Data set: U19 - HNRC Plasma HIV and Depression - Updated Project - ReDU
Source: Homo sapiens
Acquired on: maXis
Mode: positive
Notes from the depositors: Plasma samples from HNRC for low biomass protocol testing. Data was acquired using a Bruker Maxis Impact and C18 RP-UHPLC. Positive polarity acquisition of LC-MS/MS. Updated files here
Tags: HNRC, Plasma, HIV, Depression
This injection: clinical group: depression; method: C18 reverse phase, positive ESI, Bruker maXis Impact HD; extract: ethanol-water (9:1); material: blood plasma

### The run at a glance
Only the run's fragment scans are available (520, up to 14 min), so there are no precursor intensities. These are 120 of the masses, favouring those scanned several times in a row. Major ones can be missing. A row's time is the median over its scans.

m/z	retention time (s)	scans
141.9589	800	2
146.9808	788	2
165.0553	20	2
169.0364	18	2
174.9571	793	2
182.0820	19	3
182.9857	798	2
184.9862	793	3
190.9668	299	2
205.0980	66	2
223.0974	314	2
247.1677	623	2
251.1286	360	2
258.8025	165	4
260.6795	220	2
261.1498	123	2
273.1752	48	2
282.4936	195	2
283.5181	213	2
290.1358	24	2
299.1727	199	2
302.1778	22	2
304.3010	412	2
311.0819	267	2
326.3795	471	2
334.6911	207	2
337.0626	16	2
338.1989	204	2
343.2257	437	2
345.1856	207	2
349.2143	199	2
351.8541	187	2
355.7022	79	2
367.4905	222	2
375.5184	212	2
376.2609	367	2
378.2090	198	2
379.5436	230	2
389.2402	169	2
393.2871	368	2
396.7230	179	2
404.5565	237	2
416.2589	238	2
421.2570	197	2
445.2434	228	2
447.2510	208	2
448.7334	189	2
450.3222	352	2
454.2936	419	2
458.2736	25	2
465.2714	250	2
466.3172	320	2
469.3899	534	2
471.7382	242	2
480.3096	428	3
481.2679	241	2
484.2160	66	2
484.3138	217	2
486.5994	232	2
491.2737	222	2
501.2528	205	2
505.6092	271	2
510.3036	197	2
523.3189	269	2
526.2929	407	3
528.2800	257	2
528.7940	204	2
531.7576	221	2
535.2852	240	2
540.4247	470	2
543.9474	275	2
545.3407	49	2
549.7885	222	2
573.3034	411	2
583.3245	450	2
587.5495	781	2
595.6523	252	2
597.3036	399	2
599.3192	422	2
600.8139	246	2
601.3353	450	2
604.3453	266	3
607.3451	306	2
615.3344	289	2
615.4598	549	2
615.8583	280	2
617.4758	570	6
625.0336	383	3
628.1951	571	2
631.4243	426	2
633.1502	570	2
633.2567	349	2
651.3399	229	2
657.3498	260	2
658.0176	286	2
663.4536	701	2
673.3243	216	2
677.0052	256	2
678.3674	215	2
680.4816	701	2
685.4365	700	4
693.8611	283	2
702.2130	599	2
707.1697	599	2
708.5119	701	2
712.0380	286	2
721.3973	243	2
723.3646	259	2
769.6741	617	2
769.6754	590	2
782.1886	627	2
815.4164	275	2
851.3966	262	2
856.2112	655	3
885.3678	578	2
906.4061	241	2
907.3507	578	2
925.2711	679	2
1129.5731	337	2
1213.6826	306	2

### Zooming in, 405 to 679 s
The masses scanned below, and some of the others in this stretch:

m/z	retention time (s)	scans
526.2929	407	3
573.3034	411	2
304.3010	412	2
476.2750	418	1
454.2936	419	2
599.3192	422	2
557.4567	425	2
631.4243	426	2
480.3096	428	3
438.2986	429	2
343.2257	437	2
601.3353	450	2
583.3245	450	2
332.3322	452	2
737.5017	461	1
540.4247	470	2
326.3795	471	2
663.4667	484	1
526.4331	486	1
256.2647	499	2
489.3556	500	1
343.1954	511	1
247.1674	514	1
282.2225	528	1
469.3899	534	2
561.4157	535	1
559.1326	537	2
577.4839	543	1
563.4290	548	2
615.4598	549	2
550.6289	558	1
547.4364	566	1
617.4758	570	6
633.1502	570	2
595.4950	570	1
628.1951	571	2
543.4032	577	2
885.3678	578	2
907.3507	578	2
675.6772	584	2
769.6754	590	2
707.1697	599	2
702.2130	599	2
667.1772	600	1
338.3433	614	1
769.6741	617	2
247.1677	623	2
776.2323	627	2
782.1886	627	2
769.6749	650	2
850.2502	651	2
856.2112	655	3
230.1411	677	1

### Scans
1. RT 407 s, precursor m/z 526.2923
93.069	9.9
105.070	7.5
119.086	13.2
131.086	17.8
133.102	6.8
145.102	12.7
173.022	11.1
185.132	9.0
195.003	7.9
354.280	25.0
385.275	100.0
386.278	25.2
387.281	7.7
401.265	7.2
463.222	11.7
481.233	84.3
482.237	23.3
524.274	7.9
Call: Level 3: LPE 22:6 | C27H44NO7P | [M+H]+. The chain is known only by its carbons and double bonds.
Peak formulas, by exact mass:
  93.069 = C7H9+
  105.070 = C8H9+
  119.086 = C9H11+
  131.086 = C10H11+
  133.102 = C10H13+
  145.102 = C11H13+
  173.022 = C3H10O6P+
  185.132 = C14H17+
  354.280 = C24H36NO+
  385.275 = C25H37O3+

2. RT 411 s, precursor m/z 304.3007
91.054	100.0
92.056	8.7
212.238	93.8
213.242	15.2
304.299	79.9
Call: Benzododecinium, CCCCCCCCCCCC[N+](C)(C)Cc1ccccc1 or a close isomer (C21H38N, [M]+). (p = 0.96). Class: Benzene and substituted derivatives.
Peak formulas, by exact mass:
  91.054 = C7H7+
  212.238 = C14H30N+ loss of C7H8
  304.299 = C21H38N+ precursor

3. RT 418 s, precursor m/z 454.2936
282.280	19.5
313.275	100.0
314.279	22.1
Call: [M+H]+ of LPE 16:0, C21H44NO7P (rule-based lipid annotation). The spectrum gives chain length, not branching or attachment site.
Peak formulas, by exact mass:
  282.280 = C18H36NO+
  313.275 = C19H37O3+

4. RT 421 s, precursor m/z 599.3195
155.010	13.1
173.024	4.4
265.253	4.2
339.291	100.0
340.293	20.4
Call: Ion C27H52O12P+, likely [M+H]+ of C27H51O12P; structure open. (p = 0.99). Class: Glycerophospholipids.
Peak formulas, by exact mass:
  155.010 = C3H8O5P+
  265.253 = C18H33O+
  339.291 = C21H39O3+

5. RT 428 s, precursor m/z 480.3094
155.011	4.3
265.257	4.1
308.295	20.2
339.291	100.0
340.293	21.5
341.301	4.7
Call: [M+H]+ of LPE 18:1, C23H46NO7P (rule-based lipid annotation). Double-bond position and branching are not determined.
Peak formulas, by exact mass:
  155.011 = C3H8O5P+
  308.295 = C20H38NO+
  339.291 = C21H39O3+

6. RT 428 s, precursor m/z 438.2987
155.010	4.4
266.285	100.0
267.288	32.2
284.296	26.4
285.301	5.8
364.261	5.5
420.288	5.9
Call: Ion C21H45NO6P+, likely [M+H]+ of C21H44NO6P; structure open. (p = 0.98). Class: Glycerophospholipids.
Peak formulas, by exact mass:
  155.010 = C3H8O5P+
  266.285 = C18H36N+
  284.296 = C18H38NO+
  364.261 = C18H39NO4P+ loss of C3H6O2
  420.288 = C21H43NO5P+ loss of H2O

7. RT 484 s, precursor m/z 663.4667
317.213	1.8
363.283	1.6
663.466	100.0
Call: Best ion formula, uncertain: C33H68NaO11+. Another ion of the same compound would help confirm this. (p = 0.73).
Peak formulas, by exact mass:
  317.213 = C20H29O3+
  663.466 = C33H68NaO11+ precursor

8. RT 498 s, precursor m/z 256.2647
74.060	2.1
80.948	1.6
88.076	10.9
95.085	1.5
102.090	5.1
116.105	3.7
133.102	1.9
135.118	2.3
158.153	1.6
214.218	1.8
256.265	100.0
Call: [M+H]+ of C16H33NO; a weak lead is Palmitamide, CCCCCCCCCCCCCCCC(N)=O or something close to it. (p = 0.64). Class: Fatty Acyls.
Peak formulas, by exact mass:
  74.060 = C3H8NO+
  88.076 = C4H10NO+
  95.085 = C7H11+
  158.153 = C9H20NO+ loss of C7H14
  214.218 = C13H28NO+ loss of C3H6
  256.265 = C16H34NO+ precursor
Ranked candidates for C16H33NO [M+H]+:
  Palmitamide, CCCCCCCCCCCCCCCC(N)=O: 47%
  N-methylpentadecanamide, CCCCCCCCCCCCCCC(=O)NC: 5%
  none of these: 48%

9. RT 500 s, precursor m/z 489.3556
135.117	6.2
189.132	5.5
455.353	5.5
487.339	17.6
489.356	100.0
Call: Best ion formula, uncertain: C28H50NaO5+.

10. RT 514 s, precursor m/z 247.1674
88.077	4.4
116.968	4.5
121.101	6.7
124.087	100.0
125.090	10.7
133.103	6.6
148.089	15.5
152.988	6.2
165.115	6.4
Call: Best ion formula, uncertain: C12H19N6+. The call may need more than this one scan. (p = 0.72).
Peak formulas, by exact mass:
  124.087 = C6H10N3+

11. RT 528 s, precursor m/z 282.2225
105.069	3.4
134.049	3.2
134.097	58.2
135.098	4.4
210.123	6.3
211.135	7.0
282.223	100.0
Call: Tentatively N-phenyl-4-(2,4,4-trimethylpentan-2-yl)aniline, CC(C)(C)CC(C)(C)c1ccc(Nc2ccccc2)cc1 (C20H27N, [M+H]+). (p = 0.57). Class: Benzene and substituted derivatives.
Peak formulas, by exact mass:
  134.097 = C9H12N+
  211.135 = C15H17N+•
  282.223 = C20H28N+ precursor
Ranked candidates for C20H27N [M+H]+:
  N-phenyl-4-(2,4,4-trimethylpentan-2-yl)aniline, CC(C)(C)CC(C)(C)c1ccc(Nc2ccccc2)cc1: 57%
  DBDPA, CC(C)(C)c1ccc(Nc2ccc(C(C)(C)C)cc2)cc1: 10%
  4-(2-methylheptan-2-yl)-N-phenylaniline, CCCCCC(C)(C)c1ccc(Nc2ccccc2)cc1: 6%
  none of these: 27%

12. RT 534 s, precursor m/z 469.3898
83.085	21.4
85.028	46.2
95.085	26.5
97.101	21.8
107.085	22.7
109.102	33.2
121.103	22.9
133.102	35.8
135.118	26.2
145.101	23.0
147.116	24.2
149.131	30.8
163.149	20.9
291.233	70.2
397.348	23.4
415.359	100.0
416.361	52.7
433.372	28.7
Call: Best ion formula, uncertain: C28H53O5+. This scan alone may not settle the call. (p = 0.69).
Peak formulas, by exact mass:
  83.085 = C6H11+
  85.028 = C4H5O2+
  95.085 = C7H11+
  97.101 = C7H13+
  107.085 = C8H11+
  109.102 = C8H13+
  133.102 = C10H13+
  135.118 = C10H15+
  145.101 = C11H13+
  163.149 = C12H19+
  397.348 = C28H45O+
  415.359 = C28H47O2+ loss of 3 H2O

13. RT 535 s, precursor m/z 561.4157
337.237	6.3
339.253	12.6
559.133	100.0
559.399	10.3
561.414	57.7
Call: Best ion formula, uncertain: C34H57O6+. This scan alone may not settle the call.

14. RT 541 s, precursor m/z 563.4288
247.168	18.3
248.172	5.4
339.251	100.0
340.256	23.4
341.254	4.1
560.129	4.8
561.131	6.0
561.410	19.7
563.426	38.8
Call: Best ion formula, uncertain: C32H60NaO6+. (p = 0.59).
Peak formulas, by exact mass:
  247.168 = C14H24NaO2+
  339.251 = C18H36NaO4+
  563.426 = C32H60NaO6+ precursor

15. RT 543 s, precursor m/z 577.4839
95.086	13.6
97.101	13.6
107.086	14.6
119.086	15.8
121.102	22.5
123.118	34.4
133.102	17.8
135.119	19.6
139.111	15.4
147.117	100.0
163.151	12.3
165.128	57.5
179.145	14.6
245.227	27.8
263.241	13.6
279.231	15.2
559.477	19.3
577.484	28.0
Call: Best ion formula, uncertain: C36H65O5+. This scan alone may not settle the call. (p = 0.75).
Peak formulas, by exact mass:
  95.086 = C7H11+
  97.101 = C7H13+
  107.086 = C8H11+
  119.086 = C9H11+
  121.102 = C9H13+
  123.118 = C9H15+
  133.102 = C10H13+
  147.117 = C11H15+
  165.128 = C11H17O+
  245.227 = C18H29+
  279.231 = C18H31O2+
  577.484 = C36H65O5+ precursor

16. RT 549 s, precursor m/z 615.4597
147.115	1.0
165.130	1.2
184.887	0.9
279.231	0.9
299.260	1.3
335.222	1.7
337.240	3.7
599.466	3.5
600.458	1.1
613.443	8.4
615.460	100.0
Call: Ion C36H64NaO6+, likely [M+Na]+ of C36H64O6; structure open.

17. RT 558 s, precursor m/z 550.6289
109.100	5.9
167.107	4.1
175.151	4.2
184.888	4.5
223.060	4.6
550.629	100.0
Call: Best ion formula, uncertain: C38H80N+.

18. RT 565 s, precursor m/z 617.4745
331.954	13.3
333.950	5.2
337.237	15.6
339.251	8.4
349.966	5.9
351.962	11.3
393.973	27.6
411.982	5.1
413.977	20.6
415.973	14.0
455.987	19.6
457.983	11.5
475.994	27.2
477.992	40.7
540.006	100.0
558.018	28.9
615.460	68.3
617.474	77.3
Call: Best ion formula, uncertain: C36H66NaO6+. This scan alone may not settle the call. Some main peaks are unassigned, so the spectrum may be mixed.

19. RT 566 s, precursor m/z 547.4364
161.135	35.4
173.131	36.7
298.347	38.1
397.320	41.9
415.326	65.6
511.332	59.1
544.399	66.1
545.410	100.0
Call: Best ion formula, uncertain: C34H59O5+. This scan alone may not settle the call. Some main peaks are unassigned, so the spectrum may be mixed.

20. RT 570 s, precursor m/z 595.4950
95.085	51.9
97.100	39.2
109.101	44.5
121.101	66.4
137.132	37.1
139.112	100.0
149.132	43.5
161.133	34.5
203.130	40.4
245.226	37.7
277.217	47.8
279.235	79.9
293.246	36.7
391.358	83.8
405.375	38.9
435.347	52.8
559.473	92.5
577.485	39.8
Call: Ion C36H67O6+, likely [M+H]+ of C36H66O6; structure open. (p = 0.70).
Peak formulas, by exact mass:
  95.085 = C7H11+
  97.100 = C7H13+
  109.101 = C8H13+
  121.101 = C9H13+
  137.132 = C10H17+
  139.112 = C9H15O+
  149.132 = C11H17+
  161.133 = C12H17+
  245.226 = C18H29+
  277.217 = C18H29O2+
  391.358 = C26H47O2+
  405.375 = C27H49O2+
  435.347 = C27H47O4+
  559.473 = C36H63O4+ loss of 2 H2O
  577.485 = C36H65O5+ loss of H2O
Ranked candidates for C36H66O6 [M+H]+:
  13,24-dioxohexatriacontanedioic acid, O=C(O)CCCCCCCCCCCC(=O)CCCCCCCCCCC(=O)CCCCCCCCCCCC(=O)O: 4%
  CCCCCCC(O)CC=CCCCCCCC(C(=O)O)C(=CCCCCCCCCO)CCCCCCCC(=O)O: 3%
  none of these: 93%

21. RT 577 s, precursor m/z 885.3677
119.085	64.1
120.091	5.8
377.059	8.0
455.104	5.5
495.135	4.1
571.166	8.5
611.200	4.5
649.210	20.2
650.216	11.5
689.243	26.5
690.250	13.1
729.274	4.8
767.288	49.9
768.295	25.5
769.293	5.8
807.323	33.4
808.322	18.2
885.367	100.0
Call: Tentatively CC(C)(c1ccccc1)c1ccc(OP2(=O)OCC3(CO2)COP(=O)(Oc2ccc(C(C)(C)c4ccccc4)cc2C(C)(C)c2ccccc2)OC3)c(C(C)(C)c2ccccc2)c1 (C53H58O8P2, [M+H]+). (p = 0.55).
Peak formulas, by exact mass:
  119.085 = C9H11+
  729.274 = C41H47O8P2+
  807.323 = C47H53O8P2+ loss of C6H6
  885.367 = C53H59O8P2+ precursor
Ranked candidates for C53H58O8P2 [M+H]+:
  CC(C)(c1ccccc1)c1ccc(OP2(=O)OCC3(CO2)COP(=O)(Oc2ccc(C(C)(C)c4ccccc4)cc2C(C)(C)c2ccccc2)OC3)c(C(C)(C)c2ccccc2)c1: 55%
  none of these: 45%

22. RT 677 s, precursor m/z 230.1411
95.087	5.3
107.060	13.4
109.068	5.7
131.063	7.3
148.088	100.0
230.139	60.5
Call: Best ion formula, uncertain: C12H16N5+. (p = 0.55).
Peak formulas, by exact mass:
  95.087 = C7H11+
  107.060 = C6H7N2+
  148.088 = C8H10N3+ loss of C4H6N2
  230.139 = C12H16N5+ precursor

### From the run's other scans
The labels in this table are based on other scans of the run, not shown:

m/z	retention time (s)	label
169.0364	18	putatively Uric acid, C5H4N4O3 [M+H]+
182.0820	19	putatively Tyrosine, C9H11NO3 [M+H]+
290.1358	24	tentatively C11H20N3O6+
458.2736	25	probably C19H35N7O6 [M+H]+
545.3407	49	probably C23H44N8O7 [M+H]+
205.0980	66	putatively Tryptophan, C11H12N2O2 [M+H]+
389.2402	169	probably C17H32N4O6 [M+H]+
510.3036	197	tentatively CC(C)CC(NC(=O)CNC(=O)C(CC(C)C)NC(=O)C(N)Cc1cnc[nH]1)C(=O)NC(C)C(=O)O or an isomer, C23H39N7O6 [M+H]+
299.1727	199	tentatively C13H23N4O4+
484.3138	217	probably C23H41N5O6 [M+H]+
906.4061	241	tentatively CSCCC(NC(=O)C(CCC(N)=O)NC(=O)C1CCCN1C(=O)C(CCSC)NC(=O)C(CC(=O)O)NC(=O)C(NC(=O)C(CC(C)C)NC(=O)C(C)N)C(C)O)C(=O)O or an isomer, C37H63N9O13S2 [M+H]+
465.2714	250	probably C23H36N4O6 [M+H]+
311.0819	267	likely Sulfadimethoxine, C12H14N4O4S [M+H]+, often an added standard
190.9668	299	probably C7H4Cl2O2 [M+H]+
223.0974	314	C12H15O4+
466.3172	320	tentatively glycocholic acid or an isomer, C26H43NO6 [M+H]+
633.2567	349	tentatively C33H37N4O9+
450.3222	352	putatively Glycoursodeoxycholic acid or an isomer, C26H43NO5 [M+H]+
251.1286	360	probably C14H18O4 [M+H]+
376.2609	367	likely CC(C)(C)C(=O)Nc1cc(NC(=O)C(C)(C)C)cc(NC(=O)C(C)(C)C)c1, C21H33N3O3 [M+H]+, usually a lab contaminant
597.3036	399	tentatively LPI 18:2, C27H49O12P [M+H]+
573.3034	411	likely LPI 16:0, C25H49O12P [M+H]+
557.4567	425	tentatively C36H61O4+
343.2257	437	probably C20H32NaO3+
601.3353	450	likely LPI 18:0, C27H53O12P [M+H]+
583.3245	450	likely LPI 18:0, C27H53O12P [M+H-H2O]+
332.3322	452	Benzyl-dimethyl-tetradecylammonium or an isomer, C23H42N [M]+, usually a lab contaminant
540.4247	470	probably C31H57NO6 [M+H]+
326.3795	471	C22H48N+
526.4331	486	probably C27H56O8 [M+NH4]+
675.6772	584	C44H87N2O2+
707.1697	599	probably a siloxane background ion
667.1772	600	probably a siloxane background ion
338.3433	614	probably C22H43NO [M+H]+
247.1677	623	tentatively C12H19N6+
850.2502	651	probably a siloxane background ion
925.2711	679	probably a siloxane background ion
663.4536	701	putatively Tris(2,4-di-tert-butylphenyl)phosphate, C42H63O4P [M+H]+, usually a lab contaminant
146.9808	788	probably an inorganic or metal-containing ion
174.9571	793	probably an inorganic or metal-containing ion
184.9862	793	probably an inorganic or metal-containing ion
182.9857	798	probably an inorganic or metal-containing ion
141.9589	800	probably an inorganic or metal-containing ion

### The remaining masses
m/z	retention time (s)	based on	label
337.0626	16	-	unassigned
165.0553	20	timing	probably [M+H-NH3]+ of the molecule that gives 182.0820 (putatively Tyrosine)
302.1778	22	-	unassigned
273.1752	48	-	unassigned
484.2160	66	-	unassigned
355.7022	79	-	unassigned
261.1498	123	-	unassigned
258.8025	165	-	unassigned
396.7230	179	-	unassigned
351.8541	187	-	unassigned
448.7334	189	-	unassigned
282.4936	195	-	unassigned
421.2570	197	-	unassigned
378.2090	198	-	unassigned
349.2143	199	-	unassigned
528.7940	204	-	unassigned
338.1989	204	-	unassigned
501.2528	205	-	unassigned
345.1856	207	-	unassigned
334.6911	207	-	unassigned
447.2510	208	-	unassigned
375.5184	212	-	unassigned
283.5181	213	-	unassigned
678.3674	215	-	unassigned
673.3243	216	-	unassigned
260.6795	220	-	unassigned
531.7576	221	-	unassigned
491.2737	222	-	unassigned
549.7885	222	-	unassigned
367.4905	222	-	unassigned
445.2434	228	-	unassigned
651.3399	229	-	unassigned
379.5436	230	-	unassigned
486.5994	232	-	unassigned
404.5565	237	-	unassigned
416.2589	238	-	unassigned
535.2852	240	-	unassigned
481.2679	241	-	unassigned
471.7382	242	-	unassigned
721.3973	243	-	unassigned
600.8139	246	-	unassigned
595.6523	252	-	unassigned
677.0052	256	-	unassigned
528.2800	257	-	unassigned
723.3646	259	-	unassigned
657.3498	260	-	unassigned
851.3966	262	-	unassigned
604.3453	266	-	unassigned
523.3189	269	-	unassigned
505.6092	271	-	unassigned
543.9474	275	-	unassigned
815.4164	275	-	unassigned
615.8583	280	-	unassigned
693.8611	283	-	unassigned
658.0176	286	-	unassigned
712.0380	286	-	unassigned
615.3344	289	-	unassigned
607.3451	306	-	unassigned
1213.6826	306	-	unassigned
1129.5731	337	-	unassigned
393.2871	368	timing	probably [M+NH4]+ of the molecule that gives 376.2609 (C21H33N3O3), usually a lab contaminant
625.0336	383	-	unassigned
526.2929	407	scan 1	LPE 22:6, C27H44NO7P [M+H]+
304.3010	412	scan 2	Benzododecinium or an isomer, C21H38N [M]+, usually a lab contaminant
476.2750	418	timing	probably [M+Na]+ of the molecule that gives 454.2936 (LPE 16:0)
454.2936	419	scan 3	LPE 16:0, C21H44NO7P [M+H]+
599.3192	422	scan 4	probably C27H51O12P [M+H]+
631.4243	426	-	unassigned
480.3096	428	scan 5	LPE 18:1, C23H46NO7P [M+H]+
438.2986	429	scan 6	probably C21H44NO6P [M+H]+
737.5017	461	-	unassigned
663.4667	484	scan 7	tentatively C33H68NaO11+
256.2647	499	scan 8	tentatively Palmitamide or an isomer, C16H33NO [M+H]+, usually a lab contaminant
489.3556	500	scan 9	tentatively C28H50NaO5+
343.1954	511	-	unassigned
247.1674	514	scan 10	tentatively C12H19N6+
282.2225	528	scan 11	tentatively N-phenyl-4-(2,4,4-trimethylpentan-2-yl)aniline, C20H27N [M+H]+, usually a lab contaminant
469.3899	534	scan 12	tentatively C28H53O5+
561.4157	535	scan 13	tentatively C34H57O6+
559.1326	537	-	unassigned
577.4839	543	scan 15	tentatively C36H65O5+
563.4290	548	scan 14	tentatively C32H60NaO6+
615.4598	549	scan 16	probably C36H64O6 [M+Na]+
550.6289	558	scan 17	tentatively C38H80N+
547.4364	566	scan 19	tentatively C34H59O5+ (the spectrum may be mixed)
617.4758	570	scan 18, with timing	probably [M+Na]+ of the molecule that gives 595.4950 (C36H66O6)
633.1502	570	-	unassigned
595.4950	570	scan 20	probably C36H66O6 [M+H]+
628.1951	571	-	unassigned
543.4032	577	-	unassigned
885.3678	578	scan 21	tentatively CC(C)(c1ccccc1)c1ccc(OP2(=O)OCC3(CO2)COP(=O)(Oc2ccc(C(C)(C)c4ccccc4)cc2C(C)(C)c2ccccc2)OC3)c(C(C)(C)c2ccccc2)c1, C53H58O8P2 [M+H]+, usually a lab contaminant
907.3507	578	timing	probably [M+Na]+ of the molecule that gives 885.3678 (C53H58O8P2), usually a lab contaminant
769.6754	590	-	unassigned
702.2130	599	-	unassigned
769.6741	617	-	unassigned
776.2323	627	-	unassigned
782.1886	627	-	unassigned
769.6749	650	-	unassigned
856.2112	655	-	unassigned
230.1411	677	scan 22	tentatively C12H16N5+
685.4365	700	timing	probably [M+Na]+ of the molecule that gives 663.4536 (putatively Tris(2,4-di-tert-butylphenyl)phosphate), usually a lab contaminant
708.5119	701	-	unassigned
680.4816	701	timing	probably [M+NH4]+ of the molecule that gives 663.4536 (putatively Tris(2,4-di-tert-butylphenyl)phosphate), usually a lab contaminant
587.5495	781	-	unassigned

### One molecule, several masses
- At 19 s, 2 masses probably come from one molecule, putatively Tyrosine (C9H11NO3): 182.0820 [M+H]+ and 165.0553 [M+H-NH3]+.
- At 367 s, 2 masses probably come from one molecule, likely CC(C)(C)C(=O)Nc1cc(NC(=O)C(C)(C)C)cc(NC(=O)C(C)(C)C)c1 (C21H33N3O3), usually a lab contaminant: 376.2609 [M+H]+ and 393.2871 [M+NH4]+.
- At 419 s, 2 masses probably come from one molecule, LPE 16:0 (C21H44NO7P): 454.2936 [M+H]+ and 476.2750 [M+Na]+.
- At 570 s, 2 masses probably come from one molecule, C36H66O6: 595.4950 [M+H]+ and 617.4758 [M+Na]+.
- At 578 s, 2 masses probably come from one molecule, tentatively CC(C)(c1ccccc1)c1ccc(OP2(=O)OCC3(CO2)COP(=O)(Oc2ccc(C(C)(C)c4ccccc4)cc2C(C)(C)c2ccccc2)OC3)c(C(C)(C)c2ccccc2)c1 (C53H58O8P2), usually a lab contaminant: 885.3678 [M+H]+ and 907.3507 [M+Na]+.
- At 701 s, 3 masses probably come from one molecule, putatively Tris(2,4-di-tert-butylphenyl)phosphate (C42H63O4P), usually a lab contaminant: 663.4536 [M+H]+, 685.4365 [M+Na]+ and 680.4816 [M+NH4]+.